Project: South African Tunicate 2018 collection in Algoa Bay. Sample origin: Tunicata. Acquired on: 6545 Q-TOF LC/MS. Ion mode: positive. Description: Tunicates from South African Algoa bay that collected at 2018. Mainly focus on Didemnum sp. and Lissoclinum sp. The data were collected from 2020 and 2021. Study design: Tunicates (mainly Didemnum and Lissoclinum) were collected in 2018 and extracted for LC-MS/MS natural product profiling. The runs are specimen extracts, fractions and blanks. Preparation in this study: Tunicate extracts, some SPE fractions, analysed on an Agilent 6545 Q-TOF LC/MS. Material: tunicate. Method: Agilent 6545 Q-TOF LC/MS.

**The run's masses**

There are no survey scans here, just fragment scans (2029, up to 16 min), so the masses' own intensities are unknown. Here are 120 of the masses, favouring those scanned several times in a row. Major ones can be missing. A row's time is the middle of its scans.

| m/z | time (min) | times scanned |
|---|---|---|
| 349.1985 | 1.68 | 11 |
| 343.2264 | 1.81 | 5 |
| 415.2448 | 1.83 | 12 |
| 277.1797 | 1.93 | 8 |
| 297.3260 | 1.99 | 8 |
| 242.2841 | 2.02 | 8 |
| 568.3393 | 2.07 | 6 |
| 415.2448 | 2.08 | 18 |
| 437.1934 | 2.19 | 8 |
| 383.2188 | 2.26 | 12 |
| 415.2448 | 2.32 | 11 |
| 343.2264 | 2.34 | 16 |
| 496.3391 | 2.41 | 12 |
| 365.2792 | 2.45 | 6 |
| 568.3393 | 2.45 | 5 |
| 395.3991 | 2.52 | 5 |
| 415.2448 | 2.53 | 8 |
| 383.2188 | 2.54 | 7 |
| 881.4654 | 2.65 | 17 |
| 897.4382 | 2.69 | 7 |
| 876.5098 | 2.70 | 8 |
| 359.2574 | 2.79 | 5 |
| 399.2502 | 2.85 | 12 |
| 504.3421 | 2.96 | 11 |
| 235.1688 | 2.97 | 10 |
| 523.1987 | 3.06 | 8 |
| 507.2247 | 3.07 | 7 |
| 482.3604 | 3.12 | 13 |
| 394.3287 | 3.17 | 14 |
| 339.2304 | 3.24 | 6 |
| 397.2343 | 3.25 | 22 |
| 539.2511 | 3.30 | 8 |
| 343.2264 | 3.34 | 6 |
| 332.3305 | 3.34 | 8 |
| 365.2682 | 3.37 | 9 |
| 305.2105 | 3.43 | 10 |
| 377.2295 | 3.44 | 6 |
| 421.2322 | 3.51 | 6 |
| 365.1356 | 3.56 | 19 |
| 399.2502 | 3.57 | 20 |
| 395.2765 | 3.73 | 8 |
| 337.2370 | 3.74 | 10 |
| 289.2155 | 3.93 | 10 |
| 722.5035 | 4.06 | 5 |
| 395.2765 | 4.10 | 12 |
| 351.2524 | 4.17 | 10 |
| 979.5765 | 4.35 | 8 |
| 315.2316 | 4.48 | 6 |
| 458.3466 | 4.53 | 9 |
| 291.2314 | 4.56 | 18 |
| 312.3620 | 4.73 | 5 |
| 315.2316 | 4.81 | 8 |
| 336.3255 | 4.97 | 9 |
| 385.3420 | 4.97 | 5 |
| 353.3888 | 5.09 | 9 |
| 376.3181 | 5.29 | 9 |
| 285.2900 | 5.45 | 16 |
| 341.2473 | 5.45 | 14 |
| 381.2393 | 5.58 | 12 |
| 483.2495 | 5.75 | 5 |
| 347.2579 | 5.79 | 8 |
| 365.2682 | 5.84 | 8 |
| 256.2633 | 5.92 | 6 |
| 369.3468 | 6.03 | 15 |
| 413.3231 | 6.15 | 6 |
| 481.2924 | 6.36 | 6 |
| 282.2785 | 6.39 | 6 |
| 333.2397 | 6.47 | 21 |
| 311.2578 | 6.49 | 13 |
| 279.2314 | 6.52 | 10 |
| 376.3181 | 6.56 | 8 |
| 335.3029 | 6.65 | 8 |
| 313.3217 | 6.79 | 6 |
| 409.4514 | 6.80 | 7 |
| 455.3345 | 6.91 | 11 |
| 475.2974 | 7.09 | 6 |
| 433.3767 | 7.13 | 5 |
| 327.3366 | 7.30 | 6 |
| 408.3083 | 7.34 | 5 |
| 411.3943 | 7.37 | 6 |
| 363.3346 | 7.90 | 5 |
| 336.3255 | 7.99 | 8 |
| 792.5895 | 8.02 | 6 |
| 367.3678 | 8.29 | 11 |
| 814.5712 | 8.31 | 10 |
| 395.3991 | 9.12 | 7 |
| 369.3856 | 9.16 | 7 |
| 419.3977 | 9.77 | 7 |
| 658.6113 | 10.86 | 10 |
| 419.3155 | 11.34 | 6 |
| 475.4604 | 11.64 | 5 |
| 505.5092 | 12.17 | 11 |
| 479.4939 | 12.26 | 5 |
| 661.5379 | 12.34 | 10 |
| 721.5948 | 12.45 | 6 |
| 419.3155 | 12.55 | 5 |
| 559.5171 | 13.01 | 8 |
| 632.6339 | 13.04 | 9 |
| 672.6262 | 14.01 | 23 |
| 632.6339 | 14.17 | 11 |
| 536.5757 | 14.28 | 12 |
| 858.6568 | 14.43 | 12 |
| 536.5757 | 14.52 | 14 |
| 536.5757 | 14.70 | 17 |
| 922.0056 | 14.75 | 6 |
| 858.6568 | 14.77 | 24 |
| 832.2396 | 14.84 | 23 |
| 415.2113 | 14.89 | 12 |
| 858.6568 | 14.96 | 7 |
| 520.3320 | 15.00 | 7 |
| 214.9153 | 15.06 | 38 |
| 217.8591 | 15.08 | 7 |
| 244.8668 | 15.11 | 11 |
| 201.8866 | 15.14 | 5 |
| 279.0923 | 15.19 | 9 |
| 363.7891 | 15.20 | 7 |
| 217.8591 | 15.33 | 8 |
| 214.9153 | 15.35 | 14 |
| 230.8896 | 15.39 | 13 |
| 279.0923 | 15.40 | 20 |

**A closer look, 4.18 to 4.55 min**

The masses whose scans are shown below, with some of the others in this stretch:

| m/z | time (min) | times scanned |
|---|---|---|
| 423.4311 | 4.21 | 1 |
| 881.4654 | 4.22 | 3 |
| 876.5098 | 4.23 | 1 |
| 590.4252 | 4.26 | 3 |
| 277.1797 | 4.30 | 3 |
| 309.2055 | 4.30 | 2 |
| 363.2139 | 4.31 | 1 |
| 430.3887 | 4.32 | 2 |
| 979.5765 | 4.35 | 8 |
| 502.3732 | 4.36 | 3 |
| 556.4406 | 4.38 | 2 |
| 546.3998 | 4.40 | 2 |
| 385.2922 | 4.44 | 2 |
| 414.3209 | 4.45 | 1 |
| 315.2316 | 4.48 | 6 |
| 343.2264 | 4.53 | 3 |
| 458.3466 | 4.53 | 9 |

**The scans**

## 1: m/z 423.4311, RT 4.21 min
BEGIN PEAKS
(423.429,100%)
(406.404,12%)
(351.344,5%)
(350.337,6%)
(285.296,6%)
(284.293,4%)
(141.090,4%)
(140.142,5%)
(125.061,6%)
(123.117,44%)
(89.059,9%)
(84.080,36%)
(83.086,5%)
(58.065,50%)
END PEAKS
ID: C27H55N2O+; most likely C27H54N2O as [M+H]+. No structure assigned.
Structure candidates for C27H54N2O [M+H]+, most likely first: 0.38 N-(2,2,6,6-tetramethylpiperidin-4-yl)octadecanamide, CCCCCCCCCCCCCCCCCC(=O)NC1CC(C)(C)NC(C)(C)C1; 0.62 none of these
Fragment ions: m/z 423.429 precursor; m/z 406.404 C27H52NO+ loss of NH3; m/z 284.293 C18H38NO+ loss of C9H17N; m/z 140.142 C9H18N+; m/z 123.117 C9H15+; m/z 84.080 C5H10N+; m/z 83.086 C6H11+; m/z 58.065 C3H8N+

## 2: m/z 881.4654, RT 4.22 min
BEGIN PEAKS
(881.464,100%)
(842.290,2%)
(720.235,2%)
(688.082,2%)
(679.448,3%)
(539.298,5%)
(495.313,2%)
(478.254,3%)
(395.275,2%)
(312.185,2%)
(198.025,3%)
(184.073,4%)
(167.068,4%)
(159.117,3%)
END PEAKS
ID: Fragments with one fitting formula: 159.117 C12H15+. No confident formula. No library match.

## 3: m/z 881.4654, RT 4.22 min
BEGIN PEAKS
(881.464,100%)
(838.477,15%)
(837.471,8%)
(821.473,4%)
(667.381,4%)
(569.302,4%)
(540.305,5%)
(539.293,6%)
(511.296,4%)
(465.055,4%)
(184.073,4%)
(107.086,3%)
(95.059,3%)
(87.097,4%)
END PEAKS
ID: Losses from the precursor: CO2 to 837.471. Fragments with one fitting formula: 107.086 C8H11+, 95.059 C5H7N2+. No confident formula. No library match.

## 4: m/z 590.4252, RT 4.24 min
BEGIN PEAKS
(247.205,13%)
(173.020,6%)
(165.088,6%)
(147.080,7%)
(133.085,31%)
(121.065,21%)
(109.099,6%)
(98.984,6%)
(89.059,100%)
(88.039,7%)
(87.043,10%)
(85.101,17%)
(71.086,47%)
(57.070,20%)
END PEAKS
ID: The ion is C31H60NO9+. Likely class: Phenol ethers.
Fragment ions: m/z 247.205 C17H27O+; m/z 147.080 C10H11O+; m/z 121.065 C8H9O+; m/z 87.043 C4H7O2+; m/z 85.101 C6H13+; m/z 71.086 C5H11+; m/z 57.070 C4H9+

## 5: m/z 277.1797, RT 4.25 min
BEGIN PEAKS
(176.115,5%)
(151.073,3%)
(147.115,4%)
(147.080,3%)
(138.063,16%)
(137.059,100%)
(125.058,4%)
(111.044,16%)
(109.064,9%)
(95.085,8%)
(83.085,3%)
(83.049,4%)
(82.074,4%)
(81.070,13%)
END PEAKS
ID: The ion is C17H25O3+.
Fragment ions: m/z 147.115 C11H15+ loss of C6H10O3; m/z 137.059 C8H9O2+ loss of C9H16O; m/z 111.044 C6H7O2+ loss of C11H18O; m/z 109.064 C7H9O+ loss of C10H16O2; m/z 95.085 C7H11+ loss of C10H14O3; m/z 83.049 C5H7O+ loss of C12H18O2; m/z 81.070 C6H9+ loss of C11H16O3

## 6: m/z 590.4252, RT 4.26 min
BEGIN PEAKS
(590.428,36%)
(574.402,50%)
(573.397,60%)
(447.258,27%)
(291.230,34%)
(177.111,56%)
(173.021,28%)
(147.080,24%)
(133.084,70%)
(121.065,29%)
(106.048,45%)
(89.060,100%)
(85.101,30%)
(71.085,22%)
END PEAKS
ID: Likely CCCCCCCCCc1ccc(OCCOCCOCCOCCOCCOCCOCCOCCO)cc1 (C31H56O9, [M+NH4]+). Likely class: Phenol ethers.
Structure candidates for C31H56O9 [M+NH4]+, most likely first: 0.71 CCCCCCCCCc1ccc(OCCOCCOCCOCCOCCOCCOCCOCCO)cc1; 0.29 none of these
Fragment ions: m/z 590.428 precursor; m/z 573.397 C31H57O9+ loss of NH3; m/z 447.258 C22H39O9+ (piece *c1ccc(OCCOCCOCCOCCOCCOCCOCCOCCO)cc1); m/z 291.230 C19H31O2+ (piece *CCOCCOc1ccc(CCCCCCCCC)cc1); m/z 147.080 C10H11O+; m/z 121.065 C8H9O+; m/z 85.101 C6H13+ (piece *CCCCCC); m/z 71.085 C5H11+ (piece *CCCCC)

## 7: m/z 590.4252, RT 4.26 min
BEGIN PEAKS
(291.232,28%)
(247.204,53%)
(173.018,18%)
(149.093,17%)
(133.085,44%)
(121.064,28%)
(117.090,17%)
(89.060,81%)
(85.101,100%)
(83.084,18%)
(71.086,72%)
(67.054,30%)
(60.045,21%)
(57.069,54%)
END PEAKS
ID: Best ion formula, uncertain: C31H60NO9+. Likely class: Phenol ethers.
Fragment ions: m/z 291.232 C19H31O2+; m/z 247.204 C17H27O+; m/z 121.064 C8H9O+; m/z 117.090 C6H13O2+; m/z 85.101 C6H13+; m/z 83.084 C6H11+; m/z 71.086 C5H11+; m/z 67.054 C5H7+; m/z 57.069 C4H9+

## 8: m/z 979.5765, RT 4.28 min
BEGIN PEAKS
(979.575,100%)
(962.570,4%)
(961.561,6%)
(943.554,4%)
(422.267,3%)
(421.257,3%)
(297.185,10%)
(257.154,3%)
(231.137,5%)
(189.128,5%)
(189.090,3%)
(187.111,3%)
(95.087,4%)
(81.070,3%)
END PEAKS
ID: Losses from the precursor: H2O to 961.561, 2 H2O to 943.554. Fragments with one fitting formula: 81.070 C6H9+. No confident formula. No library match.

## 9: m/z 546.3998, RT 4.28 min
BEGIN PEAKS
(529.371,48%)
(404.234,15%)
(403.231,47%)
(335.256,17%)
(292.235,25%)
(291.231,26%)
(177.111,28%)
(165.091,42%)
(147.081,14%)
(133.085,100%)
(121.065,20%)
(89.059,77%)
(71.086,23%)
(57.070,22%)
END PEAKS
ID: The ion is C29H56NO8+. Likely class: Phenol ethers.
Fragment ions: m/z 529.371 C29H53O8+ loss of NH3; m/z 403.231 C20H35O8+ loss of C9H21N; m/z 291.231 C19H31O2+; m/z 165.091 C10H13O2+; m/z 121.065 C8H9O+; m/z 71.086 C5H11+; m/z 57.070 C4H9+

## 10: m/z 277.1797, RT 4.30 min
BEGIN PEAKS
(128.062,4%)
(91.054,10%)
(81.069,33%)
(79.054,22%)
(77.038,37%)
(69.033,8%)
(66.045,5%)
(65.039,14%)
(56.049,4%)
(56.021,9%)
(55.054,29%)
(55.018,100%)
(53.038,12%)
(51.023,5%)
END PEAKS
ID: C17H25O3+; most likely C17H24O3 as [M+H]+. No structure assigned.
Fragment ions: m/z 91.054 C7H7+ loss of C10H18O3; m/z 81.069 C6H9+ loss of C11H16O3; m/z 79.054 C6H7+ loss of C11H18O3; m/z 77.038 C6H5+; m/z 69.033 C4H5O+; m/z 65.039 C5H5+; m/z 55.054 C4H7+; m/z 55.018 C3H3O+; m/z 53.038 C4H5+; m/z 51.023 C4H3+

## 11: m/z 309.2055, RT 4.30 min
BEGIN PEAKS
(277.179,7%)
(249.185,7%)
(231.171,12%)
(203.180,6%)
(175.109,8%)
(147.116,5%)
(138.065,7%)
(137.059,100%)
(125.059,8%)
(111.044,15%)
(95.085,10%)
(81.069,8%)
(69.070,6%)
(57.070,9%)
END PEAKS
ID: C18H29O4+; most likely C18H28O4 as [M+H]+. No structure assigned.
Fragment ions: m/z 277.179 C17H25O3+ loss of CH4O; m/z 249.185 C16H25O2+ loss of C2H4O2; m/z 203.180 C15H23+ loss of C3H6O4; m/z 147.116 C11H15+ loss of C7H14O4; m/z 137.059 C8H9O2+ loss of C10H20O2; m/z 125.059 C7H9O2+ loss of C11H20O2; m/z 111.044 C6H7O2+ loss of C12H22O2; m/z 95.085 C7H11+; m/z 81.069 C6H9+; m/z 69.070 C5H9+; m/z 57.070 C4H9+

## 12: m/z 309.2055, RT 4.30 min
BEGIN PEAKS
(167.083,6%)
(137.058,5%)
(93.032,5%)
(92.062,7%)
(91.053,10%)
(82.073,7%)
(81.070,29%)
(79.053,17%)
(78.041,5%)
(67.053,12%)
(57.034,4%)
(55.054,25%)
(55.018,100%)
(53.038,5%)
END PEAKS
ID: The ion is C18H29O4+.
Fragment ions: m/z 91.053 C7H7+; m/z 81.070 C6H9+; m/z 79.053 C6H7+; m/z 67.053 C5H7+; m/z 57.034 C3H5O+; m/z 55.054 C4H7+; m/z 55.018 C3H3O+; m/z 53.038 C4H5+

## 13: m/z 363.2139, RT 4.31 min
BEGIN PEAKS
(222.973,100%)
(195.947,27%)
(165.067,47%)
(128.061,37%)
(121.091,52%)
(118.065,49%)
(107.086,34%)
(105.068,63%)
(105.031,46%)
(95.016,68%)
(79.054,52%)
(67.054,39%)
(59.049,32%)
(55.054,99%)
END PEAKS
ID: Fragments with one fitting formula: 118.065 C8H8N+, 107.086 C8H11+, 79.054 C6H7+, 67.054 C5H7+, 59.049 C3H7O+, 55.054 C4H7+. No confident formula. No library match.

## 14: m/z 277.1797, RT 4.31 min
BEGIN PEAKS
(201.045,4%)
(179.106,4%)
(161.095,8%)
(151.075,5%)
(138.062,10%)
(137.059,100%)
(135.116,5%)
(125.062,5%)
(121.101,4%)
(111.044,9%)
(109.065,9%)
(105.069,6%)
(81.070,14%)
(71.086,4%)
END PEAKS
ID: The ion is C17H25O3+.
Fragment ions: m/z 179.106 C11H15O2+ loss of C6H10O; m/z 161.095 C11H13O+ loss of C6H12O2; m/z 151.075 C9H11O2+ loss of C8H14O; m/z 137.059 C8H9O2+ loss of C9H16O; m/z 135.116 C10H15+ loss of C7H10O3; m/z 121.101 C9H13+ loss of C8H12O3; m/z 111.044 C6H7O2+ loss of C11H18O; m/z 109.065 C7H9O+ loss of C10H16O2; m/z 105.069 C8H9+ loss of C9H16O3; m/z 81.070 C6H9+ loss of C11H16O3; m/z 71.086 C5H11+

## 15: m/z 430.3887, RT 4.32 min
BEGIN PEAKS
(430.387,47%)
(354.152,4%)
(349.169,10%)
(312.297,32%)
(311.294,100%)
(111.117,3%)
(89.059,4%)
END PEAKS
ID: Best ion formula, uncertain: C25H52NO4+.
Fragment ions: m/z 430.387 precursor; m/z 311.294 C20H39O2+ loss of C5H13NO2

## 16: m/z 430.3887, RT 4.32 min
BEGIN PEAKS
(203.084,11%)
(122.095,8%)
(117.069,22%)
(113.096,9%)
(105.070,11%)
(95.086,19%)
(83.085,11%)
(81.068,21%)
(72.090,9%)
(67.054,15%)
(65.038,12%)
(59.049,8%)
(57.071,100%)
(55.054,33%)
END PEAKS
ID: Best ion formula, uncertain: C25H52NO4+.
Fragment ions: m/z 122.095 C8H12N+; m/z 117.069 C9H9+; m/z 113.096 C7H13O+; m/z 105.070 C8H9+; m/z 95.086 C7H11+; m/z 83.085 C6H11+; m/z 67.054 C5H7+; m/z 65.038 C5H5+; m/z 59.049 C3H7O+; m/z 57.071 C4H9+; m/z 55.054 C4H7+

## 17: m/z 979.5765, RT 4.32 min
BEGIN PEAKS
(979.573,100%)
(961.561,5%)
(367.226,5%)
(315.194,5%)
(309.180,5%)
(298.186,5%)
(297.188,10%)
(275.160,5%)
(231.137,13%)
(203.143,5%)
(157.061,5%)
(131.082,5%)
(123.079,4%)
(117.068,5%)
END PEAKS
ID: Losses from the precursor: H2O to 961.561. No confident formula. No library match.

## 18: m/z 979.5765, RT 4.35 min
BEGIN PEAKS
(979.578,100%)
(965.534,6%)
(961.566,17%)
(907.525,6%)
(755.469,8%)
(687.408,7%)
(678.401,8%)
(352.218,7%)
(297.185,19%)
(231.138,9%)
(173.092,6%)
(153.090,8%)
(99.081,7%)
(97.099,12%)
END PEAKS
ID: Losses from the precursor: H2O to 961.566. Fragments with one fitting formula: 99.081 C6H11O+. No confident formula. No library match.

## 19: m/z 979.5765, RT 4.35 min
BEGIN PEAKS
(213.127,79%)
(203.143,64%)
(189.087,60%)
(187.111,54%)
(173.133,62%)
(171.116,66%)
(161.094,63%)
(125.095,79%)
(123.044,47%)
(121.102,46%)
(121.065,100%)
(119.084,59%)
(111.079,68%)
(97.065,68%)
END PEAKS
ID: Fragments with one fitting formula: 171.116 C13H15+, 123.044 C7H7O2+, 121.065 C8H9O+, 97.065 C6H9O+. No confident formula. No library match.

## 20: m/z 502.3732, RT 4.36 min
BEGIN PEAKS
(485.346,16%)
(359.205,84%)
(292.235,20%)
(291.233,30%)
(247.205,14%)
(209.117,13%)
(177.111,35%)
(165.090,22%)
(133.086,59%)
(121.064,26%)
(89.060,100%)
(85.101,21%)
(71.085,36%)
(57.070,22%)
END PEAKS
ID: C27H52NO7+; most likely C27H48O7 as [M+NH4]+. No structure assigned. Likely class: Benzene and substituted derivatives.
Structure candidates for C27H48O7 [M+NH4]+, most likely first: 0.21 CCCCCCC(C)(C)c1ccc(OCCOCCOCCOCCOCCOCCO)cc1; 0.14 CCCCCCCCCc1ccc(OCCOCCOCCOCCOCCOCCO)cc1; 0.65 none of these
Fragment ions: m/z 485.346 C27H49O7+ loss of NH3; m/z 359.205 C18H31O7+ loss of C9H21N; m/z 247.205 C17H27O+; m/z 209.117 C12H17O3+; m/z 165.090 C10H13O2+; m/z 121.064 C8H9O+; m/z 85.101 C6H13+; m/z 71.085 C5H11+; m/z 57.070 C4H9+

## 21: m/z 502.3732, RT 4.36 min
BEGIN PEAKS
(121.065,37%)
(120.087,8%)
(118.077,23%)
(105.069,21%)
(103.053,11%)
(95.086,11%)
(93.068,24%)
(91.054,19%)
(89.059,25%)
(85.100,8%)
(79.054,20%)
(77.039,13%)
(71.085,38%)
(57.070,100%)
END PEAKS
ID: Best ion formula, uncertain: C27H52NO7+. This scan alone may not settle the call.
Structure candidates for C27H48O7 [M+NH4]+, most likely first: 0.27 CCCCCCCCCc1ccc(OCCOCCOCCOCCOCCOCCO)cc1; 0.14 CCCCCCCCCc1ccccc1OCCOCCOCCOCCOCCOCCO; 0.03 CCCCCCC(C)(C)c1ccc(OCCOCCOCCOCCOCCOCCO)cc1; 0.56 none of these
Fragment ions: m/z 121.065 C8H9O+; m/z 118.077 C9H10+•; m/z 105.069 C8H9+; m/z 103.053 C8H7+; m/z 95.086 C7H11+; m/z 91.054 C7H7+; m/z 85.100 C6H13+; m/z 79.054 C6H7+; m/z 77.039 C6H5+; m/z 71.085 C5H11+; m/z 57.070 C4H9+

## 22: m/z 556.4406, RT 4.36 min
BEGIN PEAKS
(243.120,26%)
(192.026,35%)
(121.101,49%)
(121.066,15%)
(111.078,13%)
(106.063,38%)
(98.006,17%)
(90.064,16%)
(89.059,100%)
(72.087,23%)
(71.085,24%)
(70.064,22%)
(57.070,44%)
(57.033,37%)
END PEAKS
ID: Best ion formula, uncertain: C28H62NO9+.
Fragment ions: m/z 243.120 C12H19O5+; m/z 121.101 C9H13+; m/z 89.059 C4H9O2+; m/z 71.085 C5H11+; m/z 57.070 C4H9+; m/z 57.033 C3H5O+

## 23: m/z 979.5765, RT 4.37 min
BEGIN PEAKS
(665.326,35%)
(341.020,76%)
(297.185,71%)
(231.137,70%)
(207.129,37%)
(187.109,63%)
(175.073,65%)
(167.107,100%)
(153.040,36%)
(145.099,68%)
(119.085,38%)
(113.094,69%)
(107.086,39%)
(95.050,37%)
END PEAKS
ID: Fragments with one fitting formula: 119.085 C9H11+, 107.086 C8H11+. No confident formula. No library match.

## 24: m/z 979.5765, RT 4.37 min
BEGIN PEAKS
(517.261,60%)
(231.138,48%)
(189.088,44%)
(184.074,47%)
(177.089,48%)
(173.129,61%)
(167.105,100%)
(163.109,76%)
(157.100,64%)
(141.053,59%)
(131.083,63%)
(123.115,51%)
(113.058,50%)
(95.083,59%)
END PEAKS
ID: Fragments with one fitting formula: 157.100 C12H13+. No confident formula. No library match.

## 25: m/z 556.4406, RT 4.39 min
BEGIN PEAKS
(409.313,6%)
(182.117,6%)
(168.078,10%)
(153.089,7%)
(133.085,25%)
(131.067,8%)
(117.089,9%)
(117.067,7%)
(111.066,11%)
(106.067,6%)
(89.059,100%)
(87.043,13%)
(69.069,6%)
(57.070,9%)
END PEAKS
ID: C28H62NO9+; most likely C28H58O9 as [M+NH4]+. No structure assigned.
Structure candidates for C28H58O9 [M+NH4]+, most likely first: 0.50 Octaethylene glycol monododecyl ether, CCCCCCCCCCCCOCCOCCOCCOCCOCCOCCOCCOCCO; 0.50 none of these
Fragment ions: m/z 409.313 C21H45O7+ loss of C7H17NO2; m/z 182.117 C10H16NO2+; m/z 168.078 C9H12O3+•; m/z 133.085 C6H13O3+; m/z 89.059 C4H9O2+; m/z 87.043 C4H7O2+; m/z 69.069 C5H9+; m/z 57.070 C4H9+

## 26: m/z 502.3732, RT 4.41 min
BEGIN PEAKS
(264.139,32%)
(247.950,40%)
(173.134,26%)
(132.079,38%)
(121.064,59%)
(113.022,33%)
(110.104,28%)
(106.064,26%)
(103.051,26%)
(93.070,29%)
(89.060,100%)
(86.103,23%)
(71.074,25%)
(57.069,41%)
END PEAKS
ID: Best ion formula, uncertain: C27H52NO7+.

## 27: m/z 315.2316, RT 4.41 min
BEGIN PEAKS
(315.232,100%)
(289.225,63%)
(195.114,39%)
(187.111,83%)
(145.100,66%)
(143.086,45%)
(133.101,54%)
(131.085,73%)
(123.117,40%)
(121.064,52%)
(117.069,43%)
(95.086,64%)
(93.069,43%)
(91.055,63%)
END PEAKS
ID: Fragments with one fitting formula: 145.100 C11H13+, 143.086 C11H11+, 133.101 C10H13+, 131.085 C10H11+, 123.117 C9H15+, 117.069 C9H9+, 95.086 C7H11+, 93.069 C7H9+. No confident formula. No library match.

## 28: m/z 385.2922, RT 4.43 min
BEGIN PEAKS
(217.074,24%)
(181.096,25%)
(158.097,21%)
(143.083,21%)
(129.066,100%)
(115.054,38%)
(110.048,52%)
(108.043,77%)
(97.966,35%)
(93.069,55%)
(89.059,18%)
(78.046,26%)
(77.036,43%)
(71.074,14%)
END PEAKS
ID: Best ion formula, uncertain: C20H42NaO5+. This ion alone may not settle the call.

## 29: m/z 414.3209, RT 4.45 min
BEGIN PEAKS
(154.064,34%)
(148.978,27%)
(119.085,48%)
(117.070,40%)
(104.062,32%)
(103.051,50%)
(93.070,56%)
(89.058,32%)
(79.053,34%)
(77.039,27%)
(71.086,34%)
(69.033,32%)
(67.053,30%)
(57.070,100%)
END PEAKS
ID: Best ion formula, uncertain: C23H44NO5+. This scan alone may not settle the call.
Structure candidates for C23H40O5 [M+NH4]+, most likely first: 0.18 Pimilprost, CCCCC(C)CC(O)C=CC1C(O)CC2CC(CCOCC(=O)OC)CC21; 0.82 none of these
Fragment ions: m/z 154.064 C11H8N+; m/z 119.085 C9H11+; m/z 117.070 C9H9+; m/z 104.062 C8H8+•; m/z 93.070 C7H9+; m/z 79.053 C6H7+; m/z 77.039 C6H5+; m/z 71.086 C5H11+; m/z 69.033 C4H5O+; m/z 67.053 C5H7+; m/z 57.070 C4H9+

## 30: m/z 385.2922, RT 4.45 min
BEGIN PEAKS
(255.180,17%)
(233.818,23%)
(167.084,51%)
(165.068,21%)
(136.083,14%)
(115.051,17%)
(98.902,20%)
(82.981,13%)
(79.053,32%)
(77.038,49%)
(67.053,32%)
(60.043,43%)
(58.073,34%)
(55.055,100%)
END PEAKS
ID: Fragments with one fitting formula: 79.053 C6H7+, 77.038 C6H5+, 55.055 C4H7+. No confident formula. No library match.

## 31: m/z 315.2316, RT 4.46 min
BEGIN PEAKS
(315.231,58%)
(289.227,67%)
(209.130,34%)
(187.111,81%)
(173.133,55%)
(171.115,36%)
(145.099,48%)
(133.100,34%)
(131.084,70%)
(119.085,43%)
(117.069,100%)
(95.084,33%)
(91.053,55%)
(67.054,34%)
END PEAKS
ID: Best ion formula, uncertain: C21H31O2+.
Fragment ions: m/z 315.231 precursor; m/z 187.111 C13H15O+ loss of C8H16O; m/z 173.133 C13H17+ loss of C8H14O2; m/z 133.100 C10H13+ loss of C11H18O2; m/z 131.084 C10H11+ loss of C11H20O2; m/z 119.085 C9H11+ loss of C12H20O2; m/z 117.069 C9H9+ loss of C12H22O2; m/z 91.053 C7H7+; m/z 67.054 C5H7+

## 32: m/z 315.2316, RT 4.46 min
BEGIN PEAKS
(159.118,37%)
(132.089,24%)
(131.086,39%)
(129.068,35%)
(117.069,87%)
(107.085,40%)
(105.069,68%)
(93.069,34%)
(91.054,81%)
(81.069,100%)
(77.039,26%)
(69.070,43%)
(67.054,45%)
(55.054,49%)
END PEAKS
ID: The ion is C21H31O2+.
Fragment ions: m/z 131.086 C10H11+ loss of C11H20O2; m/z 117.069 C9H9+ loss of C12H22O2; m/z 107.085 C8H11+; m/z 105.069 C8H9+; m/z 93.069 C7H9+; m/z 91.054 C7H7+; m/z 81.069 C6H9+; m/z 77.039 C6H5+; m/z 69.070 C5H9+; m/z 67.054 C5H7+; m/z 55.054 C4H7+

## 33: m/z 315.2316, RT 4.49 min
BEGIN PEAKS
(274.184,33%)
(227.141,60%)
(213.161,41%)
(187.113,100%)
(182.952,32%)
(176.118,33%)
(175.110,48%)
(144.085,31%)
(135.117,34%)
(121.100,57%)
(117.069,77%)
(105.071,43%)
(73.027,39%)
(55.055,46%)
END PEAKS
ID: Best ion formula, uncertain: C21H31O2+.

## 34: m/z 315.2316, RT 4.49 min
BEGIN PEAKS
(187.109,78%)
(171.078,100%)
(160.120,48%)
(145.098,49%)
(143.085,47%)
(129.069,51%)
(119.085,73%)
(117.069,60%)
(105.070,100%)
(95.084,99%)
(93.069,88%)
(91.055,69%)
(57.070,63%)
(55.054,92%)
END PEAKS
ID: The ion is C21H31O2+. Much of the strong signal is not assigned to this ion.

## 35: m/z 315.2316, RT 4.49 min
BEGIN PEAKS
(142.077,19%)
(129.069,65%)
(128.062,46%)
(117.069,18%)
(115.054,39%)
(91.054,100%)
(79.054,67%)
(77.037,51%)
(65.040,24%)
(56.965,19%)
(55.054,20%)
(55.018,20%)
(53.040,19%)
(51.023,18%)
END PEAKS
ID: C21H31O2+; most likely C21H30O2 as [M+H]+. No structure assigned.
Structure candidates for C21H30O2 [M+H]+, most likely first: 0.08 C=CC1(O)CCC2C3CCC4=CC(=O)CCC4C3CCC21CC; 0.05 delta9-Tetrahydrocannabinol, CCCCCc1cc(O)c2c(c1)OC(C)(C)C1CCC(C)=CC21; 0.87 none of these
Fragment ions: m/z 142.077 C11H10+•; m/z 129.069 C10H9+ loss of C11H22O2; m/z 128.062 C10H8+•; m/z 117.069 C9H9+ loss of C12H22O2; m/z 115.054 C9H7+; m/z 91.054 C7H7+; m/z 79.054 C6H7+; m/z 77.037 C6H5+; m/z 55.054 C4H7+; m/z 55.018 C3H3O+; m/z 51.023 C4H3+

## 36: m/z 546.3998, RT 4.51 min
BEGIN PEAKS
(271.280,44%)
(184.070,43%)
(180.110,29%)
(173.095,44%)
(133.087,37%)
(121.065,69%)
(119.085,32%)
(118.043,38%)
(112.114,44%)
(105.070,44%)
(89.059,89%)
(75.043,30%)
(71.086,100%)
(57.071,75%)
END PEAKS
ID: Fragments with one fitting formula: 121.065 C8H9O+, 119.085 C9H11+, 105.070 C8H9+, 89.059 C4H9O2+, 75.043 C3H7O2+, 71.086 C5H11+. Commonly read as 89.059 (polyethylene glycol unit), though other structures fit. No confident formula. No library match.

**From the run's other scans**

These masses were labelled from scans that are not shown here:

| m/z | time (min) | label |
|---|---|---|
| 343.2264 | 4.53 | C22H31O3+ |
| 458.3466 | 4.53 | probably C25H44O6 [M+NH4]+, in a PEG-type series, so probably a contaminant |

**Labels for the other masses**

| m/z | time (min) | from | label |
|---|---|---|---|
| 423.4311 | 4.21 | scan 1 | probably C27H54N2O [M+H]+ |
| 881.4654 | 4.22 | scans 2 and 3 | unlabelled |
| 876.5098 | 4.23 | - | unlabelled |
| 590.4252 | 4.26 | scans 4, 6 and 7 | likely CCCCCCCCCc1ccc(OCCOCCOCCOCCOCCOCCOCCOCCO)cc1, C31H56O9 [M+NH4]+, usually a lab contaminant |
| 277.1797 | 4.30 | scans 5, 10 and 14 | probably C17H24O3 [M+H]+ |
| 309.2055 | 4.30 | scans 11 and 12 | probably C18H28O4 [M+H]+ |
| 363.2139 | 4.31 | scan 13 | unlabelled |
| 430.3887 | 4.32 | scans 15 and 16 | tentatively C25H52NO4+ |
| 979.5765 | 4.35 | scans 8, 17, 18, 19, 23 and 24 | unlabelled |
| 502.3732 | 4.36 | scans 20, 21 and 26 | probably C27H48O7 [M+NH4]+, in a PEG-type series, so probably a contaminant |
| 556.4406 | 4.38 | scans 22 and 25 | probably C28H58O9 [M+NH4]+ |
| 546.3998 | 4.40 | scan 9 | C29H56NO8+, in a PEG-type series, so probably a contaminant |
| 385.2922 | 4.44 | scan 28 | tentatively C20H42NaO5+ |
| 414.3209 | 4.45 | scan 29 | tentatively C23H44NO5+, in a PEG-type series, so probably a contaminant |
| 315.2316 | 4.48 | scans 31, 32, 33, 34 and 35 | probably C21H30O2 [M+H]+ |